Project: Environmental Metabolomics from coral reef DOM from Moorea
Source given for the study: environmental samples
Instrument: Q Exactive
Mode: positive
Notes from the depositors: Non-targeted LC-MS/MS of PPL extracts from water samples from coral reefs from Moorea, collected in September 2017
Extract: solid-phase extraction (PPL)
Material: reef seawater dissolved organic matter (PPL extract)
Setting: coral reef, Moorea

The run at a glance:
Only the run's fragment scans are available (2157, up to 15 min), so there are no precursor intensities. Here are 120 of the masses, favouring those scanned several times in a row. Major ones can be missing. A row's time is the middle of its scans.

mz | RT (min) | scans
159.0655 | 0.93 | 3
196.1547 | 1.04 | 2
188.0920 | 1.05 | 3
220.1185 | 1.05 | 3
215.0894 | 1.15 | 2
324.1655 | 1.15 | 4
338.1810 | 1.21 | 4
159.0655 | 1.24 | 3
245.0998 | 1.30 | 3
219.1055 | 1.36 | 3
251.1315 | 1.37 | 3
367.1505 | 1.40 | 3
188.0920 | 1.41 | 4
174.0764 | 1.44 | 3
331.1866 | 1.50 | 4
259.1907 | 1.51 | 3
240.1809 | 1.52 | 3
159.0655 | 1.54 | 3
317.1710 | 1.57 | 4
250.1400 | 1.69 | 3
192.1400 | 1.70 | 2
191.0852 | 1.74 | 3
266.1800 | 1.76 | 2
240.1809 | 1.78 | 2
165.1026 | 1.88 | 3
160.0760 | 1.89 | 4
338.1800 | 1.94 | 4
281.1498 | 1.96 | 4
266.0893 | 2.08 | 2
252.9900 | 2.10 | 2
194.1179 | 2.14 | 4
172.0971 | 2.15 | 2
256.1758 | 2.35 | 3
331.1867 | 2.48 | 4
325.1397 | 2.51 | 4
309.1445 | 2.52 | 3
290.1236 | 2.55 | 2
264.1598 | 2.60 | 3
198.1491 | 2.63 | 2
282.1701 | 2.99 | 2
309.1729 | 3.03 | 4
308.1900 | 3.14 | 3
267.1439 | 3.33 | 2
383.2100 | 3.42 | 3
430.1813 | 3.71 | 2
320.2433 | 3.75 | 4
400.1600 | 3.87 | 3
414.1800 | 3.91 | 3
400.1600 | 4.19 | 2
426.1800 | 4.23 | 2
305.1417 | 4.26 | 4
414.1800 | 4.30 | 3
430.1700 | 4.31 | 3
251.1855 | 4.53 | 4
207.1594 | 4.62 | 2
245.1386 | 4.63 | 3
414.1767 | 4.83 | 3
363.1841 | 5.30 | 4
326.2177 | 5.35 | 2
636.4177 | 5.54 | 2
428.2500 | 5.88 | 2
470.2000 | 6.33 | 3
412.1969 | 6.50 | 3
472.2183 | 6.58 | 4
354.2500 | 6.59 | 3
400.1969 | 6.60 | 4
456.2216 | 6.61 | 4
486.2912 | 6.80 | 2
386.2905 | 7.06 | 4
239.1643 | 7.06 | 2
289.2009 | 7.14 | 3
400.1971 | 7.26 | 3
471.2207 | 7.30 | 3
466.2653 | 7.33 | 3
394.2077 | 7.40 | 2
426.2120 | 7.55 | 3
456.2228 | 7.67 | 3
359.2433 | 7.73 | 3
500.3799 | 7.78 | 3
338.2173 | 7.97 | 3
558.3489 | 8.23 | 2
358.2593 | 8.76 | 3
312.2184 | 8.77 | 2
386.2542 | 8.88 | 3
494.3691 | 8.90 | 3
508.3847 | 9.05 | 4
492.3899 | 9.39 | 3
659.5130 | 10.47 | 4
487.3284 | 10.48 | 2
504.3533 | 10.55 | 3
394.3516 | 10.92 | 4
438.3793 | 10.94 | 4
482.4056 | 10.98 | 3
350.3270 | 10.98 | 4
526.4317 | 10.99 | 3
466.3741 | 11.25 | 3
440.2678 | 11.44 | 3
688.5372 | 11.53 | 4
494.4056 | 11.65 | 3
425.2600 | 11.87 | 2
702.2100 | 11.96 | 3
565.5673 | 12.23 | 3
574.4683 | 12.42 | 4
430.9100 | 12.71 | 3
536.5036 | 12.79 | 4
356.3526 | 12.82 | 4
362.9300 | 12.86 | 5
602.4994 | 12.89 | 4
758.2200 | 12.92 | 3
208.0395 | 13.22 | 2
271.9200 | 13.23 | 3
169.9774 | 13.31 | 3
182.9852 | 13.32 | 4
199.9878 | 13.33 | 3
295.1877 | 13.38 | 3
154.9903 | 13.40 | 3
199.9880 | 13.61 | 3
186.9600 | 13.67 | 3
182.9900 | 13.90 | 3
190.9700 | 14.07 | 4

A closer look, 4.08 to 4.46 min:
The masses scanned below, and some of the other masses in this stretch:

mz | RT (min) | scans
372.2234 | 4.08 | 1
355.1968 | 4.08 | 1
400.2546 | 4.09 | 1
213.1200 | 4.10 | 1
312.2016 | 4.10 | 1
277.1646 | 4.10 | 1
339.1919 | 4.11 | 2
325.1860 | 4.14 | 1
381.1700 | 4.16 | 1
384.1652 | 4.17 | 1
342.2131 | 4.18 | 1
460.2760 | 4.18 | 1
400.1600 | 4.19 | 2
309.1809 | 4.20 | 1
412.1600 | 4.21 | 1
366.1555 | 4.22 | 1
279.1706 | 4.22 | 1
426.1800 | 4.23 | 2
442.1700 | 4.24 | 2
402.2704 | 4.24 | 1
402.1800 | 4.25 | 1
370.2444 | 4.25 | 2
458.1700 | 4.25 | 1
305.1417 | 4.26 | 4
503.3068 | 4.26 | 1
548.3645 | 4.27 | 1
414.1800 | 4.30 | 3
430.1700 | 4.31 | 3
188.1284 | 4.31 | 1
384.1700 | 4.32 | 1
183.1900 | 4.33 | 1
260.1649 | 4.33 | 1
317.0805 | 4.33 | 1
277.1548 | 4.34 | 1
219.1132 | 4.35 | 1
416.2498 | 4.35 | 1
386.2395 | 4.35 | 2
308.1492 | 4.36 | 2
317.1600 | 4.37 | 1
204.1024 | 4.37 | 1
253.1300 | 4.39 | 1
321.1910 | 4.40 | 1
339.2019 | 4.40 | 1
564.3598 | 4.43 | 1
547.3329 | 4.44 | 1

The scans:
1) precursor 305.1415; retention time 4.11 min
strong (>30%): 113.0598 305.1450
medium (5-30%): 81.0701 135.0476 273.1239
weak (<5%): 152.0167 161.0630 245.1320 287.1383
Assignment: Small ions: 113.0598 C6H9O2+, 81.0701 C6H9+. Tentative formulas, best first: C14H25O5S+, score 0.18.

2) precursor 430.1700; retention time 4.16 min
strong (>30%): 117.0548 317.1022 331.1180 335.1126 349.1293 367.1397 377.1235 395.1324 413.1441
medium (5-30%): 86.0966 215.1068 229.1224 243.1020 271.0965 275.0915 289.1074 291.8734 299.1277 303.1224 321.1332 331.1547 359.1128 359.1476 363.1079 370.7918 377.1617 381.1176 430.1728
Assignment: Likely formula C19H24O10 ([M+NH4]+, ion C19H28NO10+).
Fragment ions: 117.0548 C5H9O3+ | 215.1068 C14H15O2+ | 229.1224 C15H17O2+ | 271.0965 C16H15O4+ | 289.1074 C16H17O5+ | 299.1277 C18H19O4+ | 303.1224 C17H19O5+ | 317.1022 C17H17O6+ | 321.1332 C17H21O6+ | 331.1180 C18H19O6+ | 335.1126 C17H19O7+ | 349.1293 C18H21O7+ | 359.1128 C19H19O7+ | 363.1079 C18H19O8+ | 367.1397 C18H23O8+ (CH5NO2 lost) | 377.1235 C19H21O8+ (2 H2O + NH3 lost) | 381.1176 C18H21O9+ | 413.1441 C19H25O10+ (NH3 lost) | 430.1728 C19H28NO10+ precursor

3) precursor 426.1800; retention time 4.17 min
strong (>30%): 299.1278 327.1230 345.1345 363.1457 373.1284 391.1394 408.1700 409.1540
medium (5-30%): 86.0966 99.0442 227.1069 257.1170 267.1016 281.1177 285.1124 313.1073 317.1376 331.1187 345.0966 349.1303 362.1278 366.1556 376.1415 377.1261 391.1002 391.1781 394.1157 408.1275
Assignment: Losses from the precursor: NH3 to 409.1540, H2O to 408.1700. Small ions: 99.0442 C5H7O2+, 86.0966 C5H12N+. Often a marker: 86.0966 (leucine or isoleucine immonium); isomers are possible.

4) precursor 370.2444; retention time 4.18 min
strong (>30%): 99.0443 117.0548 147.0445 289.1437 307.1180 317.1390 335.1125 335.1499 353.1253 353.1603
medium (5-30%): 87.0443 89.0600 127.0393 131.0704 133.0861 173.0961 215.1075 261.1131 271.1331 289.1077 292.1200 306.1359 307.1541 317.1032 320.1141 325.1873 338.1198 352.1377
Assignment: Composition C16H36NO8+; not identified further. This scan alone may not settle the call. Much of the strong signal is not assigned to this ion.

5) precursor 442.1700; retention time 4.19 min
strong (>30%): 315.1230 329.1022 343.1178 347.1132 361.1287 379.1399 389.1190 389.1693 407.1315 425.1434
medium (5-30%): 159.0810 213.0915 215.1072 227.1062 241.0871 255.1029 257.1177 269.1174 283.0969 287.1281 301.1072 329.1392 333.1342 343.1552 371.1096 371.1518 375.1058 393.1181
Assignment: Composition C20H28NO10+; not identified further.
Fragment ions: 159.0810 C11H11O+ | 213.0915 C14H13O2+ | 215.1072 C14H15O2+ | 227.1062 C15H15O2+ | 241.0871 C15H13O3+ | 257.1177 C16H17O3+ | 269.1174 C17H17O3+ | 283.0969 C17H15O4+ | 287.1281 C17H19O4+ | 301.1072 C17H17O5+ | 315.1230 C18H19O5+ | 329.1022 C18H17O6+ | 329.1392 C19H21O5+ | 333.1342 C18H21O6+ | 343.1178 C19H19O6+ | 347.1132 C18H19O7+ | 361.1287 C19H21O7+ | 379.1399 C19H23O8+ (CH5NO2 lost) | 389.1693 C17H27NO9+• | 393.1181 C19H21O9+ | 425.1434 C20H25O10+ (NH3 lost)

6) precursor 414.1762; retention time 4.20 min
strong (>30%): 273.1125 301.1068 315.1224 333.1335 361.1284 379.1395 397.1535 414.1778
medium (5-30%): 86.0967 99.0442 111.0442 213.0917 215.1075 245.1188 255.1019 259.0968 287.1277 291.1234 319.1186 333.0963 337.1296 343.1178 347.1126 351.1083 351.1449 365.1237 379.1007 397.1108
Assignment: Composition C19H28NO9+; not identified further.
Fragment ions: 99.0442 C5H7O2+ | 111.0442 C6H7O2+ | 213.0917 C14H13O2+ | 215.1075 C14H15O2+ | 255.1019 C16H15O3+ | 273.1125 C16H17O4+ | 287.1277 C17H19O4+ | 291.1234 C16H19O5+ | 301.1068 C17H17O5+ | 315.1224 C18H19O5+ | 319.1186 C17H19O6+ | 333.0963 C17H17O7+ | 333.1335 C18H21O6+ | 337.1296 C17H21O7+ (C2H7NO2 lost) | 343.1178 C19H19O6+ | 347.1126 C18H19O7+ | 351.1083 C17H19O8+ | 351.1449 C18H23O7+ (CH5NO2 lost) | 361.1284 C19H21O7+ (2 H2O + NH3 lost) | 365.1237 C18H21O8+ | 379.1395 C19H23O8+ (H2O + NH3 lost) | 414.1778 C19H28NO9+ precursor

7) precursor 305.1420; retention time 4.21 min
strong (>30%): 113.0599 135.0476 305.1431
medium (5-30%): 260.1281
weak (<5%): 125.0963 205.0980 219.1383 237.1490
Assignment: Best ion formula, uncertain: C14H25O5S+. This scan alone may not settle the call.
Fragment ions: 113.0599 C6H9O2+ | 125.0963 C8H13O+ | 135.0476 C5H11O2S+ | 219.1383 C14H19O2+ | 305.1431 C14H25O5S+ precursor

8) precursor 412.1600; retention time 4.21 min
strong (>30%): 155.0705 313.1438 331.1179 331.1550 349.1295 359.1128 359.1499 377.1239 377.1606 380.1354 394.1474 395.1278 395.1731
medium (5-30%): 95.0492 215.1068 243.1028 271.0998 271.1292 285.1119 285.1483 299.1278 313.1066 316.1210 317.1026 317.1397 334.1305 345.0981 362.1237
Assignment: Composition C19H26NO9+; not identified further.
Fragment ions: 95.0492 C6H7O+ | 155.0705 C8H11O3+ | 215.1068 C14H15O2+ | 243.1028 C15H15O3+ | 285.1119 C17H17O4+ | 285.1483 C18H21O3+ | 299.1278 C18H19O4+ | 313.1066 C18H17O5+ | 317.1026 C17H17O6+ | 317.1397 C18H21O5+ (CH5NO4 lost) | 331.1179 C18H19O6+ | 345.0981 C18H17O7+ | 349.1295 C18H21O7+ (CH5NO2 lost) | 359.1128 C19H19O7+ (2 H2O + NH3 lost) | 362.1237 C18H20NO7+ | 377.1239 C19H21O8+ (H2O + NH3 lost) | 380.1354 C18H22NO8+ (CH4O lost)

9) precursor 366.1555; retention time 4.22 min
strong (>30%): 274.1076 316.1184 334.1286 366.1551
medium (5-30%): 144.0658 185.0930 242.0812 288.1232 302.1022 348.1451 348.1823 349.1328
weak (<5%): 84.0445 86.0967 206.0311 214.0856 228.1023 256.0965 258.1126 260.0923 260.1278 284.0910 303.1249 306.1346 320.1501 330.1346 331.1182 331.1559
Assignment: Composition C18H24NO7+; not identified further.
Fragment ions: 84.0445 C4H6NO+ | 86.0967 C5H12N+ | 144.0658 C6H10NO3+ | 228.1023 C14H14NO2+ | 256.0965 C15H14NO3+ | 258.1126 C15H16NO3+ | 260.0923 C14H14NO4+ | 260.1278 C15H18NO3+ | 274.1076 C15H16NO4+ (C3H8O3 lost) | 284.0910 C16H14NO4+ | 288.1232 C16H18NO4+ (C2H6O3 lost) | 302.1022 C16H16NO5+ | 306.1346 C16H20NO5+ (C2H4O2 lost) | 316.1184 C17H18NO5+ | 320.1501 C17H22NO5+ (CH2O2 lost) | 331.1182 C18H19O6+ (H2O + NH3 lost) | 334.1286 C17H20NO6+ (CH4O lost) | 348.1451 C18H22NO6+ (H2O lost) | 366.1551 C18H24NO7+ precursor

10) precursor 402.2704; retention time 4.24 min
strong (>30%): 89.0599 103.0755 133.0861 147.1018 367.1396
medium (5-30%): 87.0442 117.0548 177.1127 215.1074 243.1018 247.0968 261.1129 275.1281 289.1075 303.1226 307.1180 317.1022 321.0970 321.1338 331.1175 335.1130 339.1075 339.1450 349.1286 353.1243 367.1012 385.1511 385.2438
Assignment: [M+NH4]+ of C17H36O9; a weak lead is COCCOCCOCCOCCOCCOCCOCCOCCO or something close to it.
Chance of each structure for C17H36O9 [M+NH4]+: COCCOCCOCCOCCOCCOCCOCCOCCO 0.35 | other 0.65
Fragment ions: 87.0442 C4H7O2+ | 89.0599 C4H9O2+ | 103.0755 C5H11O2+ | 117.0548 C5H9O3+ | 133.0861 C6H13O3+ | 147.1018 C7H15O3+ | 177.1127 C8H17O4+ | 215.1074 C14H15O2+ | 385.2438 C17H37O9+ (NH3 lost)

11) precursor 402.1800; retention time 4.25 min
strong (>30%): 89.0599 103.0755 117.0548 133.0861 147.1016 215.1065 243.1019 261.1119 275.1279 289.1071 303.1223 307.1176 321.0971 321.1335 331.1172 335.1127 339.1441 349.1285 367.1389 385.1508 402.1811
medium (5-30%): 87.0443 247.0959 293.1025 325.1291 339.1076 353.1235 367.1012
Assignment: Reads as calcium adduct ion (CaC17H32NO7+).

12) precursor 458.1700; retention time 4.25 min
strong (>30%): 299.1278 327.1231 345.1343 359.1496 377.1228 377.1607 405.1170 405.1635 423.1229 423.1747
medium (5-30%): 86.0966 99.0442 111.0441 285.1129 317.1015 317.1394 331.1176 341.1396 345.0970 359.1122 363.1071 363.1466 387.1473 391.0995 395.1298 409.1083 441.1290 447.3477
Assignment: Small ions: 111.0441 C6H7O2+, 99.0442 C5H7O2+, 86.0966 C5H12N+. Often a marker: 86.0966 (leucine or isoleucine immonium); isomers are possible.

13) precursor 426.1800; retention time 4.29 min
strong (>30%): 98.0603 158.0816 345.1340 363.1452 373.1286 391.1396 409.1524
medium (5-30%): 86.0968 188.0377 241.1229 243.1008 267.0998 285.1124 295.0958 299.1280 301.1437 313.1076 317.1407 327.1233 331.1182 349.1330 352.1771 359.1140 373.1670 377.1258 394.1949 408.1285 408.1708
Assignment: Losses from the precursor: NH3 to 409.1524. Small ions: 158.0816 C7H12NO3+, 98.0603 C5H8NO+, 86.0968 C5H12N+. Often a marker: 86.0968 (leucine or isoleucine immonium); isomers are possible.

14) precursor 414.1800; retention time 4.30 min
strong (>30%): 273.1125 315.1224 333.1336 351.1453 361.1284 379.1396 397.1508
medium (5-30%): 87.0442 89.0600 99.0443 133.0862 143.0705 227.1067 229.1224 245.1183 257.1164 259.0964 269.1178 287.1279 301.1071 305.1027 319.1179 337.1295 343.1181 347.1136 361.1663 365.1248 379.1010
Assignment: Likely metal adduct ion.

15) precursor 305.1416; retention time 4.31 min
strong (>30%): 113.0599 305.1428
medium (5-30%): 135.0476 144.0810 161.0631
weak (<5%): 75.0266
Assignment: Best ion formula, uncertain: C14H25O5S+. This scan alone may not settle the call.
Fragment ions: 113.0599 C6H9O2+ | 135.0476 C5H11O2S+ | 161.0631 C7H13O2S+ | 305.1428 C14H25O5S+ precursor

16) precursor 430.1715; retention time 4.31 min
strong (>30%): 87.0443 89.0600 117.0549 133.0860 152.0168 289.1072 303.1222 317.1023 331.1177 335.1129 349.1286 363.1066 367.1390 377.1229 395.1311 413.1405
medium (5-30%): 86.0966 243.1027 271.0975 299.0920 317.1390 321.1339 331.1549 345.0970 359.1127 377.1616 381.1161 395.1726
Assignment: Composition C19H28NO10+; not identified further.
Fragment ions: 87.0443 C4H7O2+ | 89.0600 C4H9O2+ | 117.0549 C5H9O3+ | 133.0860 C6H13O3+ | 271.0975 C16H15O4+ | 289.1072 C16H17O5+ | 299.0920 C17H15O5+ | 303.1222 C17H19O5+ | 317.1023 C17H17O6+ | 317.1390 C18H21O5+ | 321.1339 C17H21O6+ | 331.1177 C18H19O6+ | 335.1129 C17H19O7+ | 345.0970 C18H17O7+ | 349.1286 C18H21O7+ | 359.1127 C19H19O7+ | 363.1066 C18H19O8+ | 367.1390 C18H23O8+ (CH5NO2 lost) | 377.1229 C19H21O8+ (2 H2O + NH3 lost)

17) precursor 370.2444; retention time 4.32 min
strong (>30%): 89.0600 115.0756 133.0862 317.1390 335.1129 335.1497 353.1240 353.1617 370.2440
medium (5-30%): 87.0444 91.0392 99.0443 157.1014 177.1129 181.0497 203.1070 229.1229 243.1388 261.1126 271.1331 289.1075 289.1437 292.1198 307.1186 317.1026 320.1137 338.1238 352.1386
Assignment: Likely formula C16H32O8 ([M+NH4]+, ion C16H36NO8+).

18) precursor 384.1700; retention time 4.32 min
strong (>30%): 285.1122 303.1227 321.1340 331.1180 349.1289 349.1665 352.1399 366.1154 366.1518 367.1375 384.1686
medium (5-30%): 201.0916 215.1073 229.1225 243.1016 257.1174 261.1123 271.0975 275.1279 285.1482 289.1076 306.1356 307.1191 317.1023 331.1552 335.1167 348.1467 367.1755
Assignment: Likely metal adduct ion.

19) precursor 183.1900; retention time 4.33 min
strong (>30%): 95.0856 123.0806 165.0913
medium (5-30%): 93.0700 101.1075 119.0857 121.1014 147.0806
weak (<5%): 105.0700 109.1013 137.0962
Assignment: Unassigned.

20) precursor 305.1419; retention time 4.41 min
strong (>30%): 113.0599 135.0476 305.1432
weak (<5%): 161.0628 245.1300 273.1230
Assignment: Best ion formula, uncertain: C14H25O5S+.
Fragment ions: 113.0599 C6H9O2+ | 135.0476 C5H11O2S+ | 161.0628 C7H13O2S+ | 305.1432 C14H25O5S+ precursor

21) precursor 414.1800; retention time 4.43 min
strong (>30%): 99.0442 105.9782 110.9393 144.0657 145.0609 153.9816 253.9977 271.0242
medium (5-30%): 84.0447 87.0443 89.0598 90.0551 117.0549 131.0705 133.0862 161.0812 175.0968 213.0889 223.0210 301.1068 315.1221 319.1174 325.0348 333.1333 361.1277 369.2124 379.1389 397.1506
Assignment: Small ions: 161.0812 C7H13O4+, 145.0609 C5H9N2O3+, 144.0657 C6H10NO3+, 133.0862 C6H13O3+, 131.0705 C6H11O3+, 117.0549 C5H9O3+, 99.0442 C5H7O2+, 90.0551 C3H8NO2+, 89.0598 C4H9O2+, 87.0443 C4H7O2+, 84.0447 C4H6NO+. Often a marker: 133.0862 (polyethylene glycol unit), 89.0598 (polyethylene glycol unit), 84.0447 (glutamate or glutamine fragment); isomers are possible.

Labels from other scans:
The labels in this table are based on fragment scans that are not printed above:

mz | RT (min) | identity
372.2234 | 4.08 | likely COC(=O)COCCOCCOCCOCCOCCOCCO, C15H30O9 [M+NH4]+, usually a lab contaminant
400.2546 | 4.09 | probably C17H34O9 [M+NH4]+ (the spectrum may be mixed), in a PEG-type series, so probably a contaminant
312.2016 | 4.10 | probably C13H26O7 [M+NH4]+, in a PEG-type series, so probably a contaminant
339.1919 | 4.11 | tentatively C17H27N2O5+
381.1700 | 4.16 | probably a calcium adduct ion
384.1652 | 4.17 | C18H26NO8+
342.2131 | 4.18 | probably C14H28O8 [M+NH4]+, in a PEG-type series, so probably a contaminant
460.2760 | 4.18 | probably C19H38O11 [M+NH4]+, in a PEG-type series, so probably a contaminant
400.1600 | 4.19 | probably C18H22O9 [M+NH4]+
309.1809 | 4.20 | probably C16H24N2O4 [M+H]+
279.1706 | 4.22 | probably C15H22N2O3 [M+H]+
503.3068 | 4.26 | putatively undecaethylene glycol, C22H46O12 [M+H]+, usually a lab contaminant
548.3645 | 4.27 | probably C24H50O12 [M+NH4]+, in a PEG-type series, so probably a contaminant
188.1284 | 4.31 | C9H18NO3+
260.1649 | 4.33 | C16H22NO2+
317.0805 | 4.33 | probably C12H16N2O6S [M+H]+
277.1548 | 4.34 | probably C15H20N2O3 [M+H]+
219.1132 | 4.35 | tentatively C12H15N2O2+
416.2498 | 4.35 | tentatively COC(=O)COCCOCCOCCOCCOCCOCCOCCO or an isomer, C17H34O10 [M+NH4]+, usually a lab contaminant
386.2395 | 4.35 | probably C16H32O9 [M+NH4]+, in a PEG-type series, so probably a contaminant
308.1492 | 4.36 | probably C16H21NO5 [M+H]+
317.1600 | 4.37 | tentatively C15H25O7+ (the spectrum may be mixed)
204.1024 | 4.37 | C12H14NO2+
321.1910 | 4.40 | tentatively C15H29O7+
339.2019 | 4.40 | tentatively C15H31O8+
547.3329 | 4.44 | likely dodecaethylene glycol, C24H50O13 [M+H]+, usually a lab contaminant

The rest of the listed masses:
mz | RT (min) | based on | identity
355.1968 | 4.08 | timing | probably [M+H]+ of the molecule that gives 372.2234 (likely COC(=O)COCCOCCOCCOCCOCCOCCO), usually a lab contaminant
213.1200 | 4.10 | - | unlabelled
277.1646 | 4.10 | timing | probably [M+H-H2O]+ of the molecule that gives 312.2016 (C13H26O7), in a PEG-type series, so probably a contaminant
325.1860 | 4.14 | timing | probably [M+H]+ of the molecule that gives 342.2131 (C14H28O8), in a PEG-type series, so probably a contaminant
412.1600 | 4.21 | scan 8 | C19H26NO9+
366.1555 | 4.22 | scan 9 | C18H24NO7+
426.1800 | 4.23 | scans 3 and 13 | unlabelled
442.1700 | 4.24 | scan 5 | C20H28NO10+
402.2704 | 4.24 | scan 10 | tentatively COCCOCCOCCOCCOCCOCCOCCOCCO or an isomer, C17H36O9 [M+NH4]+, usually a lab contaminant
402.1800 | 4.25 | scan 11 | probably a calcium adduct ion
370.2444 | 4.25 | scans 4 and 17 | probably C16H32O8 [M+NH4]+
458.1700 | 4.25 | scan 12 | unlabelled
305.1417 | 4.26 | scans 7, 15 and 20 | tentatively C14H25O5S+
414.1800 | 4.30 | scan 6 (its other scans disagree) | C19H28NO9+
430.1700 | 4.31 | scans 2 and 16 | probably C19H24O10 [M+NH4]+
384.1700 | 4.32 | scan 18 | probably a metal adduct ion
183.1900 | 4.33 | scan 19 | unlabelled
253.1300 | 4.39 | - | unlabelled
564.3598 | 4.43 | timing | probably [M+NH4]+ of the molecule that gives 547.3329 (likely dodecaethylene glycol), usually a lab contaminant

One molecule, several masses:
- At 4.08 min, 2 masses probably come from one molecule, likely COC(=O)COCCOCCOCCOCCOCCOCCO (C15H30O9), usually a lab contaminant: 372.2234 [M+NH4]+ and 355.1968 [M+H]+.
- At 4.10 min, 2 masses probably come from one molecule, C13H26O7, in a PEG-type series, so probably a contaminant: 312.2016 [M+NH4]+ and 277.1646 [M+H-H2O]+.
- At 4.18 min, 2 masses probably come from one molecule, C14H28O8, in a PEG-type series, so probably a contaminant: 342.2131 [M+NH4]+ and 325.1860 [M+H]+.
- At 4.44 min, 2 masses probably come from one molecule, likely dodecaethylene glycol (C24H50O13), usually a lab contaminant: 547.3329 [M+H]+ and 564.3598 [M+NH4]+.